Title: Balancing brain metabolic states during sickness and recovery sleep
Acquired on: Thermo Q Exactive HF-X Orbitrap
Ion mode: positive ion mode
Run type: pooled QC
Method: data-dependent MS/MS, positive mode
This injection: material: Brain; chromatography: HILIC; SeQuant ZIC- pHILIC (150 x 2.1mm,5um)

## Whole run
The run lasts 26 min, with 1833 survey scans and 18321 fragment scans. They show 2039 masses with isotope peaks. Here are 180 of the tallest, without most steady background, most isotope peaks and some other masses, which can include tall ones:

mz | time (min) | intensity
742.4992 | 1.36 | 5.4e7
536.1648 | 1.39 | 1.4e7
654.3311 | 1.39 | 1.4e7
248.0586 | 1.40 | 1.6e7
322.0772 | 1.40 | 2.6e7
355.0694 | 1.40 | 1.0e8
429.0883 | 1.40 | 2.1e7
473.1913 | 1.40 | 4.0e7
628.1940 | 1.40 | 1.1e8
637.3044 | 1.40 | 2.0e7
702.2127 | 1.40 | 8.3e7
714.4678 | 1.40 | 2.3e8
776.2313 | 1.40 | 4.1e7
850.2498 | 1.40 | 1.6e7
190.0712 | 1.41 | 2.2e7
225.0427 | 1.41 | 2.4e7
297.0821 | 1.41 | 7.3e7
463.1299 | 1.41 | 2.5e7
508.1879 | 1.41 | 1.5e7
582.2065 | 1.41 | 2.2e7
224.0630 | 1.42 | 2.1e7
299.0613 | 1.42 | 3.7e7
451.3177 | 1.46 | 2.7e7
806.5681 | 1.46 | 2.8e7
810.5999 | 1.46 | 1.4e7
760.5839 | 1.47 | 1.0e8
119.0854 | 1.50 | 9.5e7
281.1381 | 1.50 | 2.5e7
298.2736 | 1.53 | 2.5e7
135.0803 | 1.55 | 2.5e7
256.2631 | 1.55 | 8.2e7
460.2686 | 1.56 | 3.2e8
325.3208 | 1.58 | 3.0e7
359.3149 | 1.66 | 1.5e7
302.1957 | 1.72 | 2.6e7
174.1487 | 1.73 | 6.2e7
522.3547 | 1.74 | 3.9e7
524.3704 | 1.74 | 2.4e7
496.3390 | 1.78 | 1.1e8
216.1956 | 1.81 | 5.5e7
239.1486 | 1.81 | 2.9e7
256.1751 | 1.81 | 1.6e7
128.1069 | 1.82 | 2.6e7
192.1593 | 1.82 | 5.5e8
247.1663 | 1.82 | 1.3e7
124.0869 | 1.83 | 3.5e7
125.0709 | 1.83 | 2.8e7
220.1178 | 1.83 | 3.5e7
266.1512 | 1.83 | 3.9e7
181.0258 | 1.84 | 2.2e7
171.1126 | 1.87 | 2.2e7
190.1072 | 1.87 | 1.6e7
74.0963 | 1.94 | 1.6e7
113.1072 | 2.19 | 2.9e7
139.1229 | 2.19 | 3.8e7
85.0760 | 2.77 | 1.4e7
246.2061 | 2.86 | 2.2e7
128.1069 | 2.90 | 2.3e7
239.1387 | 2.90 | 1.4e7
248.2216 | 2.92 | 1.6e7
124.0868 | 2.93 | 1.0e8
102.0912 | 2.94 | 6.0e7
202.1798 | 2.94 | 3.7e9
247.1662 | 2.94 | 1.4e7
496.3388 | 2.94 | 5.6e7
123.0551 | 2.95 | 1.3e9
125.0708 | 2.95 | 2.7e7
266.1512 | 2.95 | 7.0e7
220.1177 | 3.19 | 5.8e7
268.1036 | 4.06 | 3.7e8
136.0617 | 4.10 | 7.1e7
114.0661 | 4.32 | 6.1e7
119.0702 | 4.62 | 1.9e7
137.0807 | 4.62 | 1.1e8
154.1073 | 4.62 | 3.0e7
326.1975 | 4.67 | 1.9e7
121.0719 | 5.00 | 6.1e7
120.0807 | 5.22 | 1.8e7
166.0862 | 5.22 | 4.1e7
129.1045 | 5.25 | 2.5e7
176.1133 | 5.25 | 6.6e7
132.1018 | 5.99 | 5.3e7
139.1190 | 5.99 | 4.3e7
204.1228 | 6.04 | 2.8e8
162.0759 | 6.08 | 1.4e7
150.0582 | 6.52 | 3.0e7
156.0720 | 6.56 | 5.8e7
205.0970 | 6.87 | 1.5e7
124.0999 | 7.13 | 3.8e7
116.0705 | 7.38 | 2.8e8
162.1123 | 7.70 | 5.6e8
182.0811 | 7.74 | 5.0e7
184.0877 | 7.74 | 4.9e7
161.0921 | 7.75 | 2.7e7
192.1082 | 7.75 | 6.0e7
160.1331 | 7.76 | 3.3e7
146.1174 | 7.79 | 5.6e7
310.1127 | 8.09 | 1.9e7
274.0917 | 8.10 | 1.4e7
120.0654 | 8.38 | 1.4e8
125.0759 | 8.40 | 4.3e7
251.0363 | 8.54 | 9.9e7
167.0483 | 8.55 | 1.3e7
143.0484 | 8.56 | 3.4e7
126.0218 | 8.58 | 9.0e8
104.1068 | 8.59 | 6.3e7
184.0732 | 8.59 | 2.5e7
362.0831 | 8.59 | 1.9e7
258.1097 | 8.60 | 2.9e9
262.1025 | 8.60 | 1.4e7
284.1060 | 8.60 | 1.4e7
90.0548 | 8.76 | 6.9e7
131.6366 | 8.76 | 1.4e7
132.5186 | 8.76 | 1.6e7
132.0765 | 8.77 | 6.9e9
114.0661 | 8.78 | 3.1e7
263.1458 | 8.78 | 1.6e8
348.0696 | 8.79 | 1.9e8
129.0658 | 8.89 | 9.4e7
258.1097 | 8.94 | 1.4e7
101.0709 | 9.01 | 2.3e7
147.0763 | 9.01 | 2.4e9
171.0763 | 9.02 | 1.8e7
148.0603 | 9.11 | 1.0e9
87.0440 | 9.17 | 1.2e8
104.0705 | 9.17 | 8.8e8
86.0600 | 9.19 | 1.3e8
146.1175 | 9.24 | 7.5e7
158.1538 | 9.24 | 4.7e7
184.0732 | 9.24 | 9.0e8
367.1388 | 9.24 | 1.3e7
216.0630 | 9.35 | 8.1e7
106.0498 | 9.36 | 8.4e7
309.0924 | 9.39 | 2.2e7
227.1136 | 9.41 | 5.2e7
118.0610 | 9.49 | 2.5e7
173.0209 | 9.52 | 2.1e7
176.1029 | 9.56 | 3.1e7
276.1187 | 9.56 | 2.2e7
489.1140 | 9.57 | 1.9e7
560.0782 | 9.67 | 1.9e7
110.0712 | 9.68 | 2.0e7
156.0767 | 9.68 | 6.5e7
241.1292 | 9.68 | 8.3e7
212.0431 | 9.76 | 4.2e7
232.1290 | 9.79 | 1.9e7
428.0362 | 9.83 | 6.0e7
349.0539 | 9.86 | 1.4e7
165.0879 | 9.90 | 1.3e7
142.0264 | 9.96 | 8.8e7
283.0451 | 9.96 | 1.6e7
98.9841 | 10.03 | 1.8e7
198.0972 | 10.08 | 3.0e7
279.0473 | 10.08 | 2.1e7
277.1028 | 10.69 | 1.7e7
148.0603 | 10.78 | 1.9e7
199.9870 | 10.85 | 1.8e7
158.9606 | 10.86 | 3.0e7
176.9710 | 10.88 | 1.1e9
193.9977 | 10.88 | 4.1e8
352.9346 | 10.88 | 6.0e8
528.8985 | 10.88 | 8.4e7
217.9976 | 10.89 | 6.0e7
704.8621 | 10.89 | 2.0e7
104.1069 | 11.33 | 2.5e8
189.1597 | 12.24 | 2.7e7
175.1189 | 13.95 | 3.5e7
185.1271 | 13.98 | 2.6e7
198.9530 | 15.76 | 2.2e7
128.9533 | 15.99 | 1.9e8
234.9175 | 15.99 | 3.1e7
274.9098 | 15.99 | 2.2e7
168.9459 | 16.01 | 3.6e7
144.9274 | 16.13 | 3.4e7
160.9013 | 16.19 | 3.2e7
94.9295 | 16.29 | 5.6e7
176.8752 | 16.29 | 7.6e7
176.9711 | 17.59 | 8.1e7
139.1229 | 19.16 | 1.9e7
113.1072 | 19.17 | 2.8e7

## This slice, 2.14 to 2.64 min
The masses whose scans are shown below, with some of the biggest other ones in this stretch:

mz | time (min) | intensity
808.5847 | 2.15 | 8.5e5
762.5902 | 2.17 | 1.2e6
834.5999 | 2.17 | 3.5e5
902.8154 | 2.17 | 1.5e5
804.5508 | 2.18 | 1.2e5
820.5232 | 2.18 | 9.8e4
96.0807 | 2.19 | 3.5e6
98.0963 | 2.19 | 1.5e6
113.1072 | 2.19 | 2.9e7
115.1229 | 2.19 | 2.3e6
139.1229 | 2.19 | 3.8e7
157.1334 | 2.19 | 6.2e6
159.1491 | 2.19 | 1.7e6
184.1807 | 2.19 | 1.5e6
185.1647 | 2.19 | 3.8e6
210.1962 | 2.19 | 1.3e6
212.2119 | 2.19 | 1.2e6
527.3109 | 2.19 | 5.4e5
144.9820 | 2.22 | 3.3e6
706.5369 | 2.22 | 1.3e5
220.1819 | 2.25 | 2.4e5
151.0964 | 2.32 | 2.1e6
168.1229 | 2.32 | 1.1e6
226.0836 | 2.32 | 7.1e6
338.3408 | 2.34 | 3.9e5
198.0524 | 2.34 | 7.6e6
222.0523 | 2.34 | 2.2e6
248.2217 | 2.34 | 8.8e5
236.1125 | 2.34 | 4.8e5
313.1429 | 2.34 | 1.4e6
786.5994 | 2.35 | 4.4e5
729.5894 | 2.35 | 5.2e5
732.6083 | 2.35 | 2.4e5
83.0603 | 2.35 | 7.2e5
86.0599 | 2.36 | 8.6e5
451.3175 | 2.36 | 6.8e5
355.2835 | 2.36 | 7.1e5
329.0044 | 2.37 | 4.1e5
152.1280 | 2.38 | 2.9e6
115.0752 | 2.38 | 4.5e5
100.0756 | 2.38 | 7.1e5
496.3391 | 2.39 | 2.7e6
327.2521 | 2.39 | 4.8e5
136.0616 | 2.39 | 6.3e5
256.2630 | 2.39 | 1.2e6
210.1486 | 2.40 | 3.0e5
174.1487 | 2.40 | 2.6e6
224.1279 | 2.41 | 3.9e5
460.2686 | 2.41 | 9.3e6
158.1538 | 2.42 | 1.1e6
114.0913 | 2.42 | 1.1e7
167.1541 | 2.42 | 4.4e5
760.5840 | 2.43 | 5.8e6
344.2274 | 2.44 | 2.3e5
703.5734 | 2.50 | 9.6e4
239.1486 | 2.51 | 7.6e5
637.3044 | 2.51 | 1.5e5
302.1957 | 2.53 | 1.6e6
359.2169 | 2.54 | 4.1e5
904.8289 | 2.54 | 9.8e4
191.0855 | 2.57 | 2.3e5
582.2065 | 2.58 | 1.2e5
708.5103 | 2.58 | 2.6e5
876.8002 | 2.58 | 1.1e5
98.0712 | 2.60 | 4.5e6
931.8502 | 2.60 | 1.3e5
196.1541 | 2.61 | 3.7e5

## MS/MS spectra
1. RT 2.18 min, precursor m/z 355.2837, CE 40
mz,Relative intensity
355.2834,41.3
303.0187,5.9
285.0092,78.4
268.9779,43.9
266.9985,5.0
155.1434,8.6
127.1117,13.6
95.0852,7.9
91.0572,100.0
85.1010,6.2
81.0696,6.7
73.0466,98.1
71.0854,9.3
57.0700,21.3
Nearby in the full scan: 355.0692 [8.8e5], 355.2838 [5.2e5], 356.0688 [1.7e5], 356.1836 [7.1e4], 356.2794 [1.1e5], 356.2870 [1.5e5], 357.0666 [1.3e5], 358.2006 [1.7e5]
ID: Reads as siloxane background ion. Estimated probability 0.95. The spectrum may be mixed.

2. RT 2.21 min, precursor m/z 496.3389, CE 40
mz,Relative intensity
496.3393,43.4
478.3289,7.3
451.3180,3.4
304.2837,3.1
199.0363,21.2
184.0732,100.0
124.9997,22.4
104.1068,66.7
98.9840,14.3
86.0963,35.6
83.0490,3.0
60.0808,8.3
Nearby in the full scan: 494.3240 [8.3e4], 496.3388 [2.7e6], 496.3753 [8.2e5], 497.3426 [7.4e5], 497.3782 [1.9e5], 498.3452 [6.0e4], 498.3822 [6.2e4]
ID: Level 3: LPC 16:0 | C24H50NO7P | [M+H]+.
Peaks: 60.0808 = C3H10N+; 86.0963 = C5H12N+; 98.9840 = H4O4P+; 104.1068 = C5H14NO+; 124.9997 = C2H6O4P+; 184.0732 = C5H15NO4P+; 199.0363 = C5H12O6P+; 478.3289 = C24H49NO6P+; 496.3393 = C24H51NO7P+ (precursor)

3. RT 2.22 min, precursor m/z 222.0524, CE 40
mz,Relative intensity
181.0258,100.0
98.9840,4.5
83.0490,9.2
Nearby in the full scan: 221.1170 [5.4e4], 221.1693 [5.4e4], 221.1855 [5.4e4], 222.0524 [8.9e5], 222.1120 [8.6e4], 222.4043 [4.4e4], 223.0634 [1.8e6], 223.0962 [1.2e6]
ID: Best ion formula, uncertain: C7H13NO5P+. Estimated probability 0.80.
Peaks: 83.0490 = C5H7O+; 98.9840 = H4O4P+; 181.0258 = C5H10O5P+

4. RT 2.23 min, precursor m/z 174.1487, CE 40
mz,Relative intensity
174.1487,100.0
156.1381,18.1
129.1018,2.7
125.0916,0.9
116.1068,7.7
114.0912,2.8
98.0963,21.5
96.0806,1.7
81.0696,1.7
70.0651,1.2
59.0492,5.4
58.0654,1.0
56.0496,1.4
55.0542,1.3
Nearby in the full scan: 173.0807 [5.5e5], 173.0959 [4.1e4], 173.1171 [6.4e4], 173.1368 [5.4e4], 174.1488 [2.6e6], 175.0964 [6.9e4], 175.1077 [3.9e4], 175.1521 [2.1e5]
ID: The ion is C9H20NO2+. Estimated probability 1.00.
Peaks: 55.0542 = C4H7+; 56.0496 = C3H6N+; 58.0654 = C3H8N+; 59.0492 = C3H7O+; 70.0651 = C4H8N+; 81.0696 = C6H9+; 96.0806 = C6H10N+; 98.0963 = C6H12N+; 114.0912 = C6H12NO+; 116.1068 = C6H14NO+; 156.1381 = C9H18NO+; 174.1487 = C9H20NO2+ (precursor)

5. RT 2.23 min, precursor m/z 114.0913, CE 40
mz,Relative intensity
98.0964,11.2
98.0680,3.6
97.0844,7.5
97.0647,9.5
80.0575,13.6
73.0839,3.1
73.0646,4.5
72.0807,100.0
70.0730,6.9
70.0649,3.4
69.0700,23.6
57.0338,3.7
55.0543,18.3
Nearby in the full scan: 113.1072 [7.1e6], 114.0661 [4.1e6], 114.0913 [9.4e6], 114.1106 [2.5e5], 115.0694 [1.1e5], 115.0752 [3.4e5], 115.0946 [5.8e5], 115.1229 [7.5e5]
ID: The ion is C6H12NO+. Estimated probability 0.99.
Peaks: 55.0543 = C4H7+; 69.0700 = C5H9+; 72.0807 = C4H10N+; 73.0646 = C4H9O+; 97.0647 = C6H9O+

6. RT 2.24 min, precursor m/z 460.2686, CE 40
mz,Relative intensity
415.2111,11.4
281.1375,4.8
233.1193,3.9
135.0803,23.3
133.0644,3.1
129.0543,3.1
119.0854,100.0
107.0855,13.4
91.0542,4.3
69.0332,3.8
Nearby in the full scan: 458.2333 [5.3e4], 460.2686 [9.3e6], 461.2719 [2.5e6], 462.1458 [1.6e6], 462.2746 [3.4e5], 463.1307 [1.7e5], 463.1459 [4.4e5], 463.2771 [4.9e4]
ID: The ion is best explained as C26H38NO6+.
Peaks: 91.0542 = C7H7+; 107.0855 = C8H11+; 119.0854 = C9H11+; 135.0803 = C9H11O+; 281.1375 = C15H21O5+; 415.2111 = C24H31O6+

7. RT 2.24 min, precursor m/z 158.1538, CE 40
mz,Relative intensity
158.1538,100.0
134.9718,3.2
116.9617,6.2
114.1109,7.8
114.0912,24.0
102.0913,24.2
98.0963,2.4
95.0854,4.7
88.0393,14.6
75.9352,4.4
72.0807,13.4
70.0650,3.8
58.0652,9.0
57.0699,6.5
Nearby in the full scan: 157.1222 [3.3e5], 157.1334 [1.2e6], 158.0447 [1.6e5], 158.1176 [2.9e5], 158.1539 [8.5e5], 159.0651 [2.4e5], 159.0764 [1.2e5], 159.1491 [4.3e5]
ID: Likely formula C9H19NO ([M+H]+, ion C9H20NO+). Estimated probability 0.88.
Peaks: 57.0699 = C4H9+; 58.0652 = C3H8N+; 70.0650 = C4H8N+; 72.0807 = C4H10N+; 95.0854 = C7H11+; 98.0963 = C6H12N+; 102.0913 = C5H12NO+; 114.0912 = C6H12NO+; 158.1538 = C9H20NO+ (precursor)

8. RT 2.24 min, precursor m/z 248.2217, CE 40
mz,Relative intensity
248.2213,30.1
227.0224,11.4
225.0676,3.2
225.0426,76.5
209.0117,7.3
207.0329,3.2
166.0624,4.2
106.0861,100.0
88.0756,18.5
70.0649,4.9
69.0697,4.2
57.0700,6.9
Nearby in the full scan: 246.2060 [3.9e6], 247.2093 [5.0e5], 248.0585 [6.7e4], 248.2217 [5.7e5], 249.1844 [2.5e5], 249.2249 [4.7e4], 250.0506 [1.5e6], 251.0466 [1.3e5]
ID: The ion is C13H30NO3+. Estimated probability 1.00. Class: Organonitrogen compounds.
Peaks: 57.0700 = C4H9+; 69.0697 = C5H9+; 70.0649 = C4H8N+; 88.0756 = C4H10NO+; 106.0861 = C4H12NO2+; 248.2213 = C13H30NO3+ (precursor)

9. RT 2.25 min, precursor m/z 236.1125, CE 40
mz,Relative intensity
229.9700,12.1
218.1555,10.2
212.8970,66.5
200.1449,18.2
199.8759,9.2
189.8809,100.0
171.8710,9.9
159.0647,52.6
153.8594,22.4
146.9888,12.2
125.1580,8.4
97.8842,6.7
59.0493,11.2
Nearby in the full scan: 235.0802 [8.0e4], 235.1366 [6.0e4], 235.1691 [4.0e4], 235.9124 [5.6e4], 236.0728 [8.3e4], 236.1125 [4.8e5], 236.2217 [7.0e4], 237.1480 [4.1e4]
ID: The ion is C9H18NO6+. Some main peaks are unassigned, so the spectrum may be mixed.

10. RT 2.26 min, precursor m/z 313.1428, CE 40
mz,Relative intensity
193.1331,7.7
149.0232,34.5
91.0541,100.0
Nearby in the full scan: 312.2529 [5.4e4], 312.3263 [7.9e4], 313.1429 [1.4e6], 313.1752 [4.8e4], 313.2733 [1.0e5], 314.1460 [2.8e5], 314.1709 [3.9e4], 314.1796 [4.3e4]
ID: Likely Benzyl butyl phthalate, CCCCOC(=O)c1ccccc1C(=O)OCc1ccccc1 or a close isomer (C19H20O4, [M+H]+). Estimated probability 0.85. Class: Benzene and substituted derivatives.
Peaks: 91.0541 = C7H7+; 149.0232 = C8H5O3+

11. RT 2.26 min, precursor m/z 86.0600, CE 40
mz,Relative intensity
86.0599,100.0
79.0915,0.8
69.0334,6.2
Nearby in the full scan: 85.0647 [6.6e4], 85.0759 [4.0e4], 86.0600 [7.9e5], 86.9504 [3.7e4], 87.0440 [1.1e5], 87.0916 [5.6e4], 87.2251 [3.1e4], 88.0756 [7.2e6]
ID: The ion is C4H8NO+. Possibly formed in the source. Estimated probability 1.00.
Peaks: 69.0334 = C4H5O+; 86.0599 = C4H8NO+ (precursor)

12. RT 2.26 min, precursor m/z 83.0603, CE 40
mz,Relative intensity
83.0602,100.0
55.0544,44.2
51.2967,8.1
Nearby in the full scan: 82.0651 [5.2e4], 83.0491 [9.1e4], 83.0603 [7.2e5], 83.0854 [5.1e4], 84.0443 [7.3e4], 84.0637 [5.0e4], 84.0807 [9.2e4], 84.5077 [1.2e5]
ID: The ion is C4H7N2+. This scan alone may not settle the call.

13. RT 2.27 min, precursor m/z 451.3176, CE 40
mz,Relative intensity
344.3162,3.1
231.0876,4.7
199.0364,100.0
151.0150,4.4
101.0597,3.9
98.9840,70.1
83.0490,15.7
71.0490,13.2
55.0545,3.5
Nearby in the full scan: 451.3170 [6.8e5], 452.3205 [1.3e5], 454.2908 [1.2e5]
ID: Candidate ion formulas, none certain: C23H48O6P+, score 0.87; C28H44NaO3+, score 0.08. If right, neutral C23H47O6P, [M+H]+. Assuming C23H48O6P+: assigned ions: 199.0364 C5H12O6P+, 151.0150 C4H8O4P+, 98.9840 H4O4P+, 83.0490 C5H7O+, 71.0490 C4H7O+.

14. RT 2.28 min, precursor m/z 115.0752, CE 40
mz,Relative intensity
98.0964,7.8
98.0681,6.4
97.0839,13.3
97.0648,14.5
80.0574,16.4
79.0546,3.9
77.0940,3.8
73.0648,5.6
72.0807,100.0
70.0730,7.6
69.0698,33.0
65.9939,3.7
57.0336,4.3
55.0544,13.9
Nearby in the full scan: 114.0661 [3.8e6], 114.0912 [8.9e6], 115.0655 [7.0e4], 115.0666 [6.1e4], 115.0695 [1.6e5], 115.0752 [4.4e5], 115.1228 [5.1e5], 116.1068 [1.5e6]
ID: Likely formula C6H10O2 ([M+H]+, ion C6H11O2+). The spectrum may be mixed.

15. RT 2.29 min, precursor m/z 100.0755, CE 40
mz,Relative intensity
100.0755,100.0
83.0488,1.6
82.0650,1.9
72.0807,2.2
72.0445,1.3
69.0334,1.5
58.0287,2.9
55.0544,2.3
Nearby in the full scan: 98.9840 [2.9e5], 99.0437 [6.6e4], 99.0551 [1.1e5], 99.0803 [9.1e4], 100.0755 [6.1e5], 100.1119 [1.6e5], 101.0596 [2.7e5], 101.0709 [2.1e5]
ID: The ion is C5H10NO+. Estimated probability 0.99.
Peaks: 55.0544 = C4H7+; 58.0287 = C2H4NO+; 69.0334 = C4H5O+; 72.0445 = C3H6NO+; 72.0807 = C4H10N+; 82.0650 = C5H8N+; 83.0488 = C5H7O+; 100.0755 = C5H10NO+ (precursor)

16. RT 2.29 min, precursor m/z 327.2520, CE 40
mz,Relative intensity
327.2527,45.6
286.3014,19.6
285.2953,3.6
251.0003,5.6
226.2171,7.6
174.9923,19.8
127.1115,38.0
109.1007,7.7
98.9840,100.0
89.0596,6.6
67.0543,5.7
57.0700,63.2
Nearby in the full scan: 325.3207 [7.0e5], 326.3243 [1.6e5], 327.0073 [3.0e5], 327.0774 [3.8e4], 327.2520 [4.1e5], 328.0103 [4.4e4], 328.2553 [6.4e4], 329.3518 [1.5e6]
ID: The ion is C19H35O4+. Possibly formed in the source.

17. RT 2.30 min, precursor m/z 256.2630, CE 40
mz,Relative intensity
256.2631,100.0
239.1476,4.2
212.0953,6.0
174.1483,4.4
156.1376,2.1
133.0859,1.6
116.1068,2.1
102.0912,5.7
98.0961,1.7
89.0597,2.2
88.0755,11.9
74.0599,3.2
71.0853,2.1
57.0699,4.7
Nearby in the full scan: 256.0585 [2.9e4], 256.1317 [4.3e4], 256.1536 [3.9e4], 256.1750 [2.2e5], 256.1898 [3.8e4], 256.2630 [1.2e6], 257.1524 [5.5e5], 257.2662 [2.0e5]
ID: Tentatively Palmitamide, CCCCCCCCCCCCCCCC(N)=O or a related isomer (C16H33NO, [M+H]+). Estimated probability 0.57. Class: Fatty Acyls.
Peaks: 57.0699 = C4H9+; 71.0853 = C5H11+; 74.0599 = C3H8NO+; 88.0755 = C4H10NO+; 98.0961 = C6H12N+; 102.0912 = C5H12NO+; 116.1068 = C6H14NO+; 156.1376 = C9H18NO+; 256.2631 = C16H34NO+ (precursor)

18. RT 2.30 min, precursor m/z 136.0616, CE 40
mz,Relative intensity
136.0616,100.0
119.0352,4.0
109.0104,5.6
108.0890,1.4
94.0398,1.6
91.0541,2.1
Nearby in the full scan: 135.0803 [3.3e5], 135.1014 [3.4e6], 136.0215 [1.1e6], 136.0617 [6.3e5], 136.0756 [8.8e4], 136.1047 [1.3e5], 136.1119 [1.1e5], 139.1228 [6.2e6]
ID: The ion is C5H6N5+. The spectrum may be mixed.

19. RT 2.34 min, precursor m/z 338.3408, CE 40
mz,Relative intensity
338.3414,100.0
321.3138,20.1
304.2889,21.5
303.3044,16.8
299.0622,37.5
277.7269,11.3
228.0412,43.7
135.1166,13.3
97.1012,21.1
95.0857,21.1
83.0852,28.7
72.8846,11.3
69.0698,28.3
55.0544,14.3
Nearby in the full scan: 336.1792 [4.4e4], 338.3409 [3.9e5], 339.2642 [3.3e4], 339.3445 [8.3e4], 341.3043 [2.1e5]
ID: The ion is C22H44NO+. This scan alone may not settle the call.

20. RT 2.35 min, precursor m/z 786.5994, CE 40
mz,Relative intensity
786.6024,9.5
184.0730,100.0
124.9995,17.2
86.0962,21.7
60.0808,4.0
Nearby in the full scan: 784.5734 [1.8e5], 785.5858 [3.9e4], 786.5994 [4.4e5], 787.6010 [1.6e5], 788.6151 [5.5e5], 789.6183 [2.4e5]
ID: PC 36:2, C44H84NO8P, [M+H]+; phosphatidylcholine by its class-specific fragments.
Peaks: 86.0962 = C5H12N+; 124.9995 = C2H6O4P+; 184.0730 = C5H15NO4P+; 786.6024 = C44H85NO8P+ (precursor)

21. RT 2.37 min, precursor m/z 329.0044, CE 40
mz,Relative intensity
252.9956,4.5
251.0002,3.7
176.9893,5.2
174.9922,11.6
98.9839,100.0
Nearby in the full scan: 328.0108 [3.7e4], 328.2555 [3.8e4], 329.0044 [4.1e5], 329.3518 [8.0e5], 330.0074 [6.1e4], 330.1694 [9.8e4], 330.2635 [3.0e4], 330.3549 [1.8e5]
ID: Best ion formula, uncertain: C9H19Cl3O4P+. Estimated probability 0.87. Class: Organic phosphoric acids and derivatives. The selected precursor is its M+2 isotope peak. The spectrum may be mixed.

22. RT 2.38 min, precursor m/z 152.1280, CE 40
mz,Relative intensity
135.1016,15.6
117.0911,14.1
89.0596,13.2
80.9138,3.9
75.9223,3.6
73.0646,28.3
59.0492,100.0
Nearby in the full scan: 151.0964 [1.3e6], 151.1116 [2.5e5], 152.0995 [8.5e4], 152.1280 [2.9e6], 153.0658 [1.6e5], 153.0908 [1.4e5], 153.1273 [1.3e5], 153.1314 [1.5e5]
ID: Likely formula C6H14O3 ([M+NH4]+, ion C6H18NO3+). Estimated probability 0.98. Class: Organooxygen compounds.
Peaks: 59.0492 = C3H7O+; 73.0646 = C4H9O+; 89.0596 = C4H9O2+; 117.0911 = C6H13O2+; 135.1016 = C6H15O3+

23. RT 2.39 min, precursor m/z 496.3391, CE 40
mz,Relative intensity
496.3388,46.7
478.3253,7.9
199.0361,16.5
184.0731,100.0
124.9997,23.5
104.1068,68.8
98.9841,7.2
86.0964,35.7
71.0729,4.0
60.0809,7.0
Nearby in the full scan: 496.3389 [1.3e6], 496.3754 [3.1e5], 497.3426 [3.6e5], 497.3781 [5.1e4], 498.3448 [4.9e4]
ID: LPC 16:0, C24H50NO7P, [M+H]+; lysophosphatidylcholine by its class-specific fragments.
Peaks: 60.0809 = C3H10N+; 86.0964 = C5H12N+; 98.9841 = H4O4P+; 104.1068 = C5H14NO+; 124.9997 = C2H6O4P+; 184.0731 = C5H15NO4P+; 199.0361 = C5H12O6P+; 496.3388 = C24H51NO7P+ (precursor)

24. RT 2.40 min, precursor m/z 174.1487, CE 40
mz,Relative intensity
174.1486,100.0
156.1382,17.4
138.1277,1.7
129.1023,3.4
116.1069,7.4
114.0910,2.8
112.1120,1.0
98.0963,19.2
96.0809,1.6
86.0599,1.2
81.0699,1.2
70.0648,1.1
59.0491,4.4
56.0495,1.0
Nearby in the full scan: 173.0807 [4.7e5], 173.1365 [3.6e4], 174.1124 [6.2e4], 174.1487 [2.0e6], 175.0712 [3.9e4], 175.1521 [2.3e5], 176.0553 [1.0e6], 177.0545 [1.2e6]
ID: The ion is C9H20NO2+. Estimated probability 1.00.
Peaks: 56.0495 = C3H6N+; 59.0491 = C3H7O+; 70.0648 = C4H8N+; 81.0699 = C6H9+; 86.0599 = C4H8NO+; 96.0809 = C6H10N+; 98.0963 = C6H12N+; 112.1120 = C7H14N+; 114.0910 = C6H12NO+; 116.1069 = C6H14NO+; 138.1277 = C9H16N+; 156.1382 = C9H18NO+; 174.1486 = C9H20NO2+ (precursor)

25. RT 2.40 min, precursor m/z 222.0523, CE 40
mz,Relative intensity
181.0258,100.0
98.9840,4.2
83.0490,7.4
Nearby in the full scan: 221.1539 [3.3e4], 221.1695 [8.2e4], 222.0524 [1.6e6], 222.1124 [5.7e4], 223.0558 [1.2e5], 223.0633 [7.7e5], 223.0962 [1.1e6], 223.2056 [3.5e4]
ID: Best ion formula, uncertain: C7H13NO5P+. Estimated probability 0.80.
Peaks: 83.0490 = C5H7O+; 98.9840 = H4O4P+; 181.0258 = C5H10O5P+

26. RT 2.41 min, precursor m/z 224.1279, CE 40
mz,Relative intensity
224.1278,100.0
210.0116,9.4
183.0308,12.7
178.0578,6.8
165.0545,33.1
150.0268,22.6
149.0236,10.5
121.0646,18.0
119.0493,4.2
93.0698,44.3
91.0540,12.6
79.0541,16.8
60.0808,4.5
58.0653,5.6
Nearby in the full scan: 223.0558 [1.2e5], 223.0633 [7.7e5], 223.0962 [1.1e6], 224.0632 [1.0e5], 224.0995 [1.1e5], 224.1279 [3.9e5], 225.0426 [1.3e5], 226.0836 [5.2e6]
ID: The ion is C12H18NO3+. Estimated probability 1.00.
Candidates for C12H18NO3 [M]+, with the chance of each: tyrosine betaine, C[N+](C)(C)C(Cc1ccc(O)cc1)C(=O)O 10%; C[N+](C)(C)CC(OC(=O)O)c1ccccc1 (in silico) 5%; something else 85%
Peaks: 58.0653 = C3H8N+; 60.0808 = C3H10N+; 79.0541 = C6H7+; 91.0540 = C7H7+; 93.0698 = C7H9+; 119.0493 = C8H7O+; 121.0646 = C8H9O+; 165.0545 = C9H9O3+; 224.1278 = C12H18NO3+ (precursor)

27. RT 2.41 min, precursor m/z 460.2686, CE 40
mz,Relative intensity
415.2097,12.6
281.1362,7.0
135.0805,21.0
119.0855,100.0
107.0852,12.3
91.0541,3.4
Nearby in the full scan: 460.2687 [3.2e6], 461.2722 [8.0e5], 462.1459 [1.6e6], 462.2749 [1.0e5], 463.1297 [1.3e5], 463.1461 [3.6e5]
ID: Level 4: C26H38NO6+.
Peaks: 107.0852 = C8H11+; 119.0855 = C9H11+; 135.0805 = C9H11O+; 415.2097 = C24H31O6+

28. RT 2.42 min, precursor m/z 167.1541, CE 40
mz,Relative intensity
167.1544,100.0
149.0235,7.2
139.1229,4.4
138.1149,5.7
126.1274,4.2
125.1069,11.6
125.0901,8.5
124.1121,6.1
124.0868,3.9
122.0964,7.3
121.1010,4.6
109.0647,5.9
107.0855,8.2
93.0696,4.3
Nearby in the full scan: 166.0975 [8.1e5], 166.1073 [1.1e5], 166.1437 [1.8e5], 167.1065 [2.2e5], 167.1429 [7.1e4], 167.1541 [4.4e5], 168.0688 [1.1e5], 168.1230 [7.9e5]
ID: The ion is C10H19N2+. Estimated probability 0.98.
Peaks: 93.0696 = C7H9+; 107.0855 = C8H11+; 121.1010 = C9H13+; 122.0964 = C8H12N+; 124.1121 = C8H14N+; 125.1069 = C7H13N2+; 126.1274 = C8H16N+; 139.1229 = C8H15N2+; 167.1544 = C10H19N2+ (precursor)

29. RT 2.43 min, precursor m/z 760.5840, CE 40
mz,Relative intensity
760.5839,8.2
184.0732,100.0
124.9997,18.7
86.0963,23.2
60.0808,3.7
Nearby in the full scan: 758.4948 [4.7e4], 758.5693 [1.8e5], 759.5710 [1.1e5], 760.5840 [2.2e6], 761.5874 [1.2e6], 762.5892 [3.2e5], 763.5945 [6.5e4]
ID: Level 3: PC 34:1 | C42H82NO8P | [M+H]+.
Peaks: 86.0963 = C5H12N+; 124.9997 = C2H6O4P+; 184.0732 = C5H15NO4P+; 760.5839 = C42H83NO8P+ (precursor)

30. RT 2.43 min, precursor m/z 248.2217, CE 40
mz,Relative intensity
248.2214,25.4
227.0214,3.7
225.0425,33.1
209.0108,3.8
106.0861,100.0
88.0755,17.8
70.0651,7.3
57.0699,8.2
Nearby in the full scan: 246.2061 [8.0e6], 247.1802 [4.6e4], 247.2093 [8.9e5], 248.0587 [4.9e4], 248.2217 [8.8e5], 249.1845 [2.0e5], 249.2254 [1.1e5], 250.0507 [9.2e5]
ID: The ion is C13H30NO3+. Estimated probability 1.00. Class: Organonitrogen compounds.
Peaks: 57.0699 = C4H9+; 70.0651 = C4H8N+; 88.0755 = C4H10NO+; 106.0861 = C4H12NO2+; 248.2214 = C13H30NO3+ (precursor)

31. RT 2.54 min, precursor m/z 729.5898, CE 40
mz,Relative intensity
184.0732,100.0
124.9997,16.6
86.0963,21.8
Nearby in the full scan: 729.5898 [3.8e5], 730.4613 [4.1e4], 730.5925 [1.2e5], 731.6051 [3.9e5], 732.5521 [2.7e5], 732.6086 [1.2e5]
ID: sphingomyelin; SM 36:2;O2; C41H81N2O6P; [M+H]+.
Peaks: 86.0963 = C5H12N+; 124.9997 = C2H6O4P+; 184.0732 = C5H15NO4P+

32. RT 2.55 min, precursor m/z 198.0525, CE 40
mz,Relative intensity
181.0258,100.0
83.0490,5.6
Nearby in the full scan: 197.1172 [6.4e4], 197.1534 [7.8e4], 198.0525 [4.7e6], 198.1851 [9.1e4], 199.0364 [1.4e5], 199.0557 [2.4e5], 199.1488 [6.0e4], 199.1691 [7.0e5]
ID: The ion is C5H13NO5P+. Estimated probability 0.99.
Candidates for C5H9O5P [M+NH4]+, with the chance of each: O=P12OCC(CO)(CO1)CO2 22%; something else 78%
Peaks: 83.0490 = C5H7O+; 181.0258 = C5H10O5P+

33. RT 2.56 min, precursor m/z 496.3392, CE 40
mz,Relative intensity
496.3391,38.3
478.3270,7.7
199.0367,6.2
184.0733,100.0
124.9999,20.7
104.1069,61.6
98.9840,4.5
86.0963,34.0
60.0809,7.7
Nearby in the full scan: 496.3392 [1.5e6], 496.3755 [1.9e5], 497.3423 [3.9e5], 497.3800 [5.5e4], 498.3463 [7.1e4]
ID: Fragments are those of a lysophosphatidylcholine. Mass fits LPC 16:0, C24H50NO7P, as [M+H]+.
Peaks: 60.0809 = C3H10N+; 86.0963 = C5H12N+; 98.9840 = H4O4P+; 104.1069 = C5H14NO+; 124.9999 = C2H6O4P+; 184.0733 = C5H15NO4P+; 199.0367 = C5H12O6P+; 478.3270 = C24H49NO6P+; 496.3391 = C24H51NO7P+ (precursor)

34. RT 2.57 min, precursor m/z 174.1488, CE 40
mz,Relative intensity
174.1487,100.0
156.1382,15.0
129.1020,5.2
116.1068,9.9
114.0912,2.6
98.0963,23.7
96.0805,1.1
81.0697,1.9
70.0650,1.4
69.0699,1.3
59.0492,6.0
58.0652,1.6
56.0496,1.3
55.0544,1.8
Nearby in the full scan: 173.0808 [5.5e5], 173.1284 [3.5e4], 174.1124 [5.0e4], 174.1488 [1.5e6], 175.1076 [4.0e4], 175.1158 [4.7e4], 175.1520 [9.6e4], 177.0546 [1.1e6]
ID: The ion is C9H20NO2+. Estimated probability 1.00.
Peaks: 55.0544 = C4H7+; 56.0496 = C3H6N+; 58.0652 = C3H8N+; 59.0492 = C3H7O+; 69.0699 = C5H9+; 70.0650 = C4H8N+; 81.0697 = C6H9+; 96.0805 = C6H10N+; 98.0963 = C6H12N+; 114.0912 = C6H12NO+; 116.1068 = C6H14NO+; 156.1382 = C9H18NO+; 174.1487 = C9H20NO2+ (precursor)

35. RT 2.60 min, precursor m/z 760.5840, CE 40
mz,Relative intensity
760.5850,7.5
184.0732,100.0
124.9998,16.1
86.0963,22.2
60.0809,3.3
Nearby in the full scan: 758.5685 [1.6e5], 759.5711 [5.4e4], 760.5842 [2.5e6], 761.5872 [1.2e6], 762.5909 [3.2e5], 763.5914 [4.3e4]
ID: Level 3: PC 34:1 | C42H82NO8P | [M+H]+.
Peaks: 86.0963 = C5H12N+; 124.9998 = C2H6O4P+; 184.0732 = C5H15NO4P+; 760.5850 = C42H83NO8P+ (precursor)

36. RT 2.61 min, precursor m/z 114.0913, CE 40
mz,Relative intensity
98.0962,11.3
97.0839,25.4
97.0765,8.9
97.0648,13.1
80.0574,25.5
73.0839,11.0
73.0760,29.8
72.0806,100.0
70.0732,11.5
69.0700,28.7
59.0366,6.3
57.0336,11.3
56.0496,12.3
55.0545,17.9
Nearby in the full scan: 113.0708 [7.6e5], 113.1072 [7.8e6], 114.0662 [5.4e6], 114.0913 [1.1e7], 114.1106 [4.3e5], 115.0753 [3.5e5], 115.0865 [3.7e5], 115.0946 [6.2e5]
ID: The ion is C6H12NO+. Possibly formed in the source. Estimated probability 0.92.
Peaks: 55.0545 = C4H7+; 56.0496 = C3H6N+; 57.0336 = C3H5O+; 69.0700 = C5H9+; 72.0806 = C4H10N+; 97.0648 = C6H9O+

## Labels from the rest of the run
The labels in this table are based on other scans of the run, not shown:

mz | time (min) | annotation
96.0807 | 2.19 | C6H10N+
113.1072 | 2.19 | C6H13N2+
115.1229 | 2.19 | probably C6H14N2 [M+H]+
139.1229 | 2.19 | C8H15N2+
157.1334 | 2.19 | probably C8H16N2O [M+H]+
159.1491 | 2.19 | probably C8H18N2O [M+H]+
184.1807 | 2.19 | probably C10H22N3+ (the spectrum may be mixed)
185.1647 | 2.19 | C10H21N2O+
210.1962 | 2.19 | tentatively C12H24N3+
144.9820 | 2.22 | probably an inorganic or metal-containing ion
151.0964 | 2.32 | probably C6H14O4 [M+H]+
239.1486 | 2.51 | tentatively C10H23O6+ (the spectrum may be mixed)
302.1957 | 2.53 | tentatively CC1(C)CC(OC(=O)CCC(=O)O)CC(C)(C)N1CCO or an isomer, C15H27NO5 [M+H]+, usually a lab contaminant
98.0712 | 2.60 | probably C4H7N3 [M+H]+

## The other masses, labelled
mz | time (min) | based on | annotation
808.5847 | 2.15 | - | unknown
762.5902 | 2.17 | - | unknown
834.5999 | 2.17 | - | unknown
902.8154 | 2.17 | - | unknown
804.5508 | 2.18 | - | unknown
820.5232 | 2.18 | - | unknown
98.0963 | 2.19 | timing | probably [M+H-NH3]+ of the molecule that gives 115.1229 (C6H14N2)
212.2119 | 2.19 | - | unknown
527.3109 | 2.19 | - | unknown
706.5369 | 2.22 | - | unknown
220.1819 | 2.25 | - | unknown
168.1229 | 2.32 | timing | probably [M+NH4]+ of the molecule that gives 151.0964 (C6H14O4)
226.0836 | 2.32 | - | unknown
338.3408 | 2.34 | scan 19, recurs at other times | probably C22H44NO+ (perhaps background, or a peak's tail)
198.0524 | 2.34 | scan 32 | C5H13NO5P+
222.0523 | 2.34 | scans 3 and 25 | tentatively C7H13NO5P+
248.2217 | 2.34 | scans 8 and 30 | C13H30NO3+
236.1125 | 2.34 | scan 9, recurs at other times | probably C9H18NO6+ (the spectrum may be mixed) (perhaps background, or a peak's tail)
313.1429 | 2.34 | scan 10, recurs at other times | likely Benzyl butyl phthalate or an isomer, C19H20O4 [M+H]+, usually a lab contaminant (perhaps background, or a peak's tail)
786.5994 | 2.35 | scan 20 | PC 36:2, C44H84NO8P [M+H]+
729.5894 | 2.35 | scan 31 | SM 36:2;O2, C41H81N2O6P [M+H]+
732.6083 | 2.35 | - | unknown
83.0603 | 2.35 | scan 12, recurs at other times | probably C4H7N2+ (perhaps background, or a peak's tail)
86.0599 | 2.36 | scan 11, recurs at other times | C4H8NO+ (perhaps background, or a peak's tail)
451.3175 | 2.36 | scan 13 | unknown
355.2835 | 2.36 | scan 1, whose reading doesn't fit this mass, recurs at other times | unknown (perhaps background, or a peak's tail)
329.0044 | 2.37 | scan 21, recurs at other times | perhaps an isotope peak of C9H19Cl3O4P+ (perhaps background, or a peak's tail)
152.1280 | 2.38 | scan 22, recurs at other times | probably C6H14O3 [M+NH4]+ (perhaps background, or a peak's tail)
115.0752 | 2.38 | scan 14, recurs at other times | probably C6H10O2 [M+H]+ (the spectrum may be mixed) (perhaps background, or a peak's tail)
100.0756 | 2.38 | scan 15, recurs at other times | C5H10NO+ (perhaps background, or a peak's tail)
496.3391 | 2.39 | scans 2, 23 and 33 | LPC 16:0, C24H50NO7P [M+H]+
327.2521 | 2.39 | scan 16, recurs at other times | probably C19H35O4+ (perhaps background, or a peak's tail)
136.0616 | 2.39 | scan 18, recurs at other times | probably C5H6N5+ (the spectrum may be mixed) (perhaps background, or a peak's tail)
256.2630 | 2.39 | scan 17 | tentatively Palmitamide or an isomer, C16H33NO [M+H]+, usually a lab contaminant
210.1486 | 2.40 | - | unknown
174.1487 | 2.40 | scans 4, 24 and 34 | C9H20NO2+
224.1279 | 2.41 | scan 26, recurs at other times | C12H18NO3+ (perhaps background, or a peak's tail)
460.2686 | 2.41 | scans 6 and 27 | C26H38NO6+
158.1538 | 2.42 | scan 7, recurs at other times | probably C9H19NO [M+H]+ (perhaps background, or a peak's tail)
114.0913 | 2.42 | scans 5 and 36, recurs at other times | C6H12NO+ (perhaps background, or a peak's tail)
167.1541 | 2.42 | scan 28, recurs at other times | C10H19N2+ (perhaps background, or a peak's tail)
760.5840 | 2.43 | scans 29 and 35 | PC 34:1, C42H82NO8P [M+H]+
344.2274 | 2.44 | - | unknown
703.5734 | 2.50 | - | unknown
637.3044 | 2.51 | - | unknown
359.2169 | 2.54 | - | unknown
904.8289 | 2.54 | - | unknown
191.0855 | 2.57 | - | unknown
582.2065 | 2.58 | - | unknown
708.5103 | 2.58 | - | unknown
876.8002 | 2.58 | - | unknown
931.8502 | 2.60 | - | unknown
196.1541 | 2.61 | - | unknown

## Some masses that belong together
- At 2.19 min, 2 masses probably come from one molecule, C6H14N2: 115.1229 [M+H]+ and 98.0963 [M+H-NH3]+.
- At 2.32 min, 2 masses probably come from one molecule, C6H14O4: 151.0964 [M+H]+ and 168.1229 [M+NH4]+.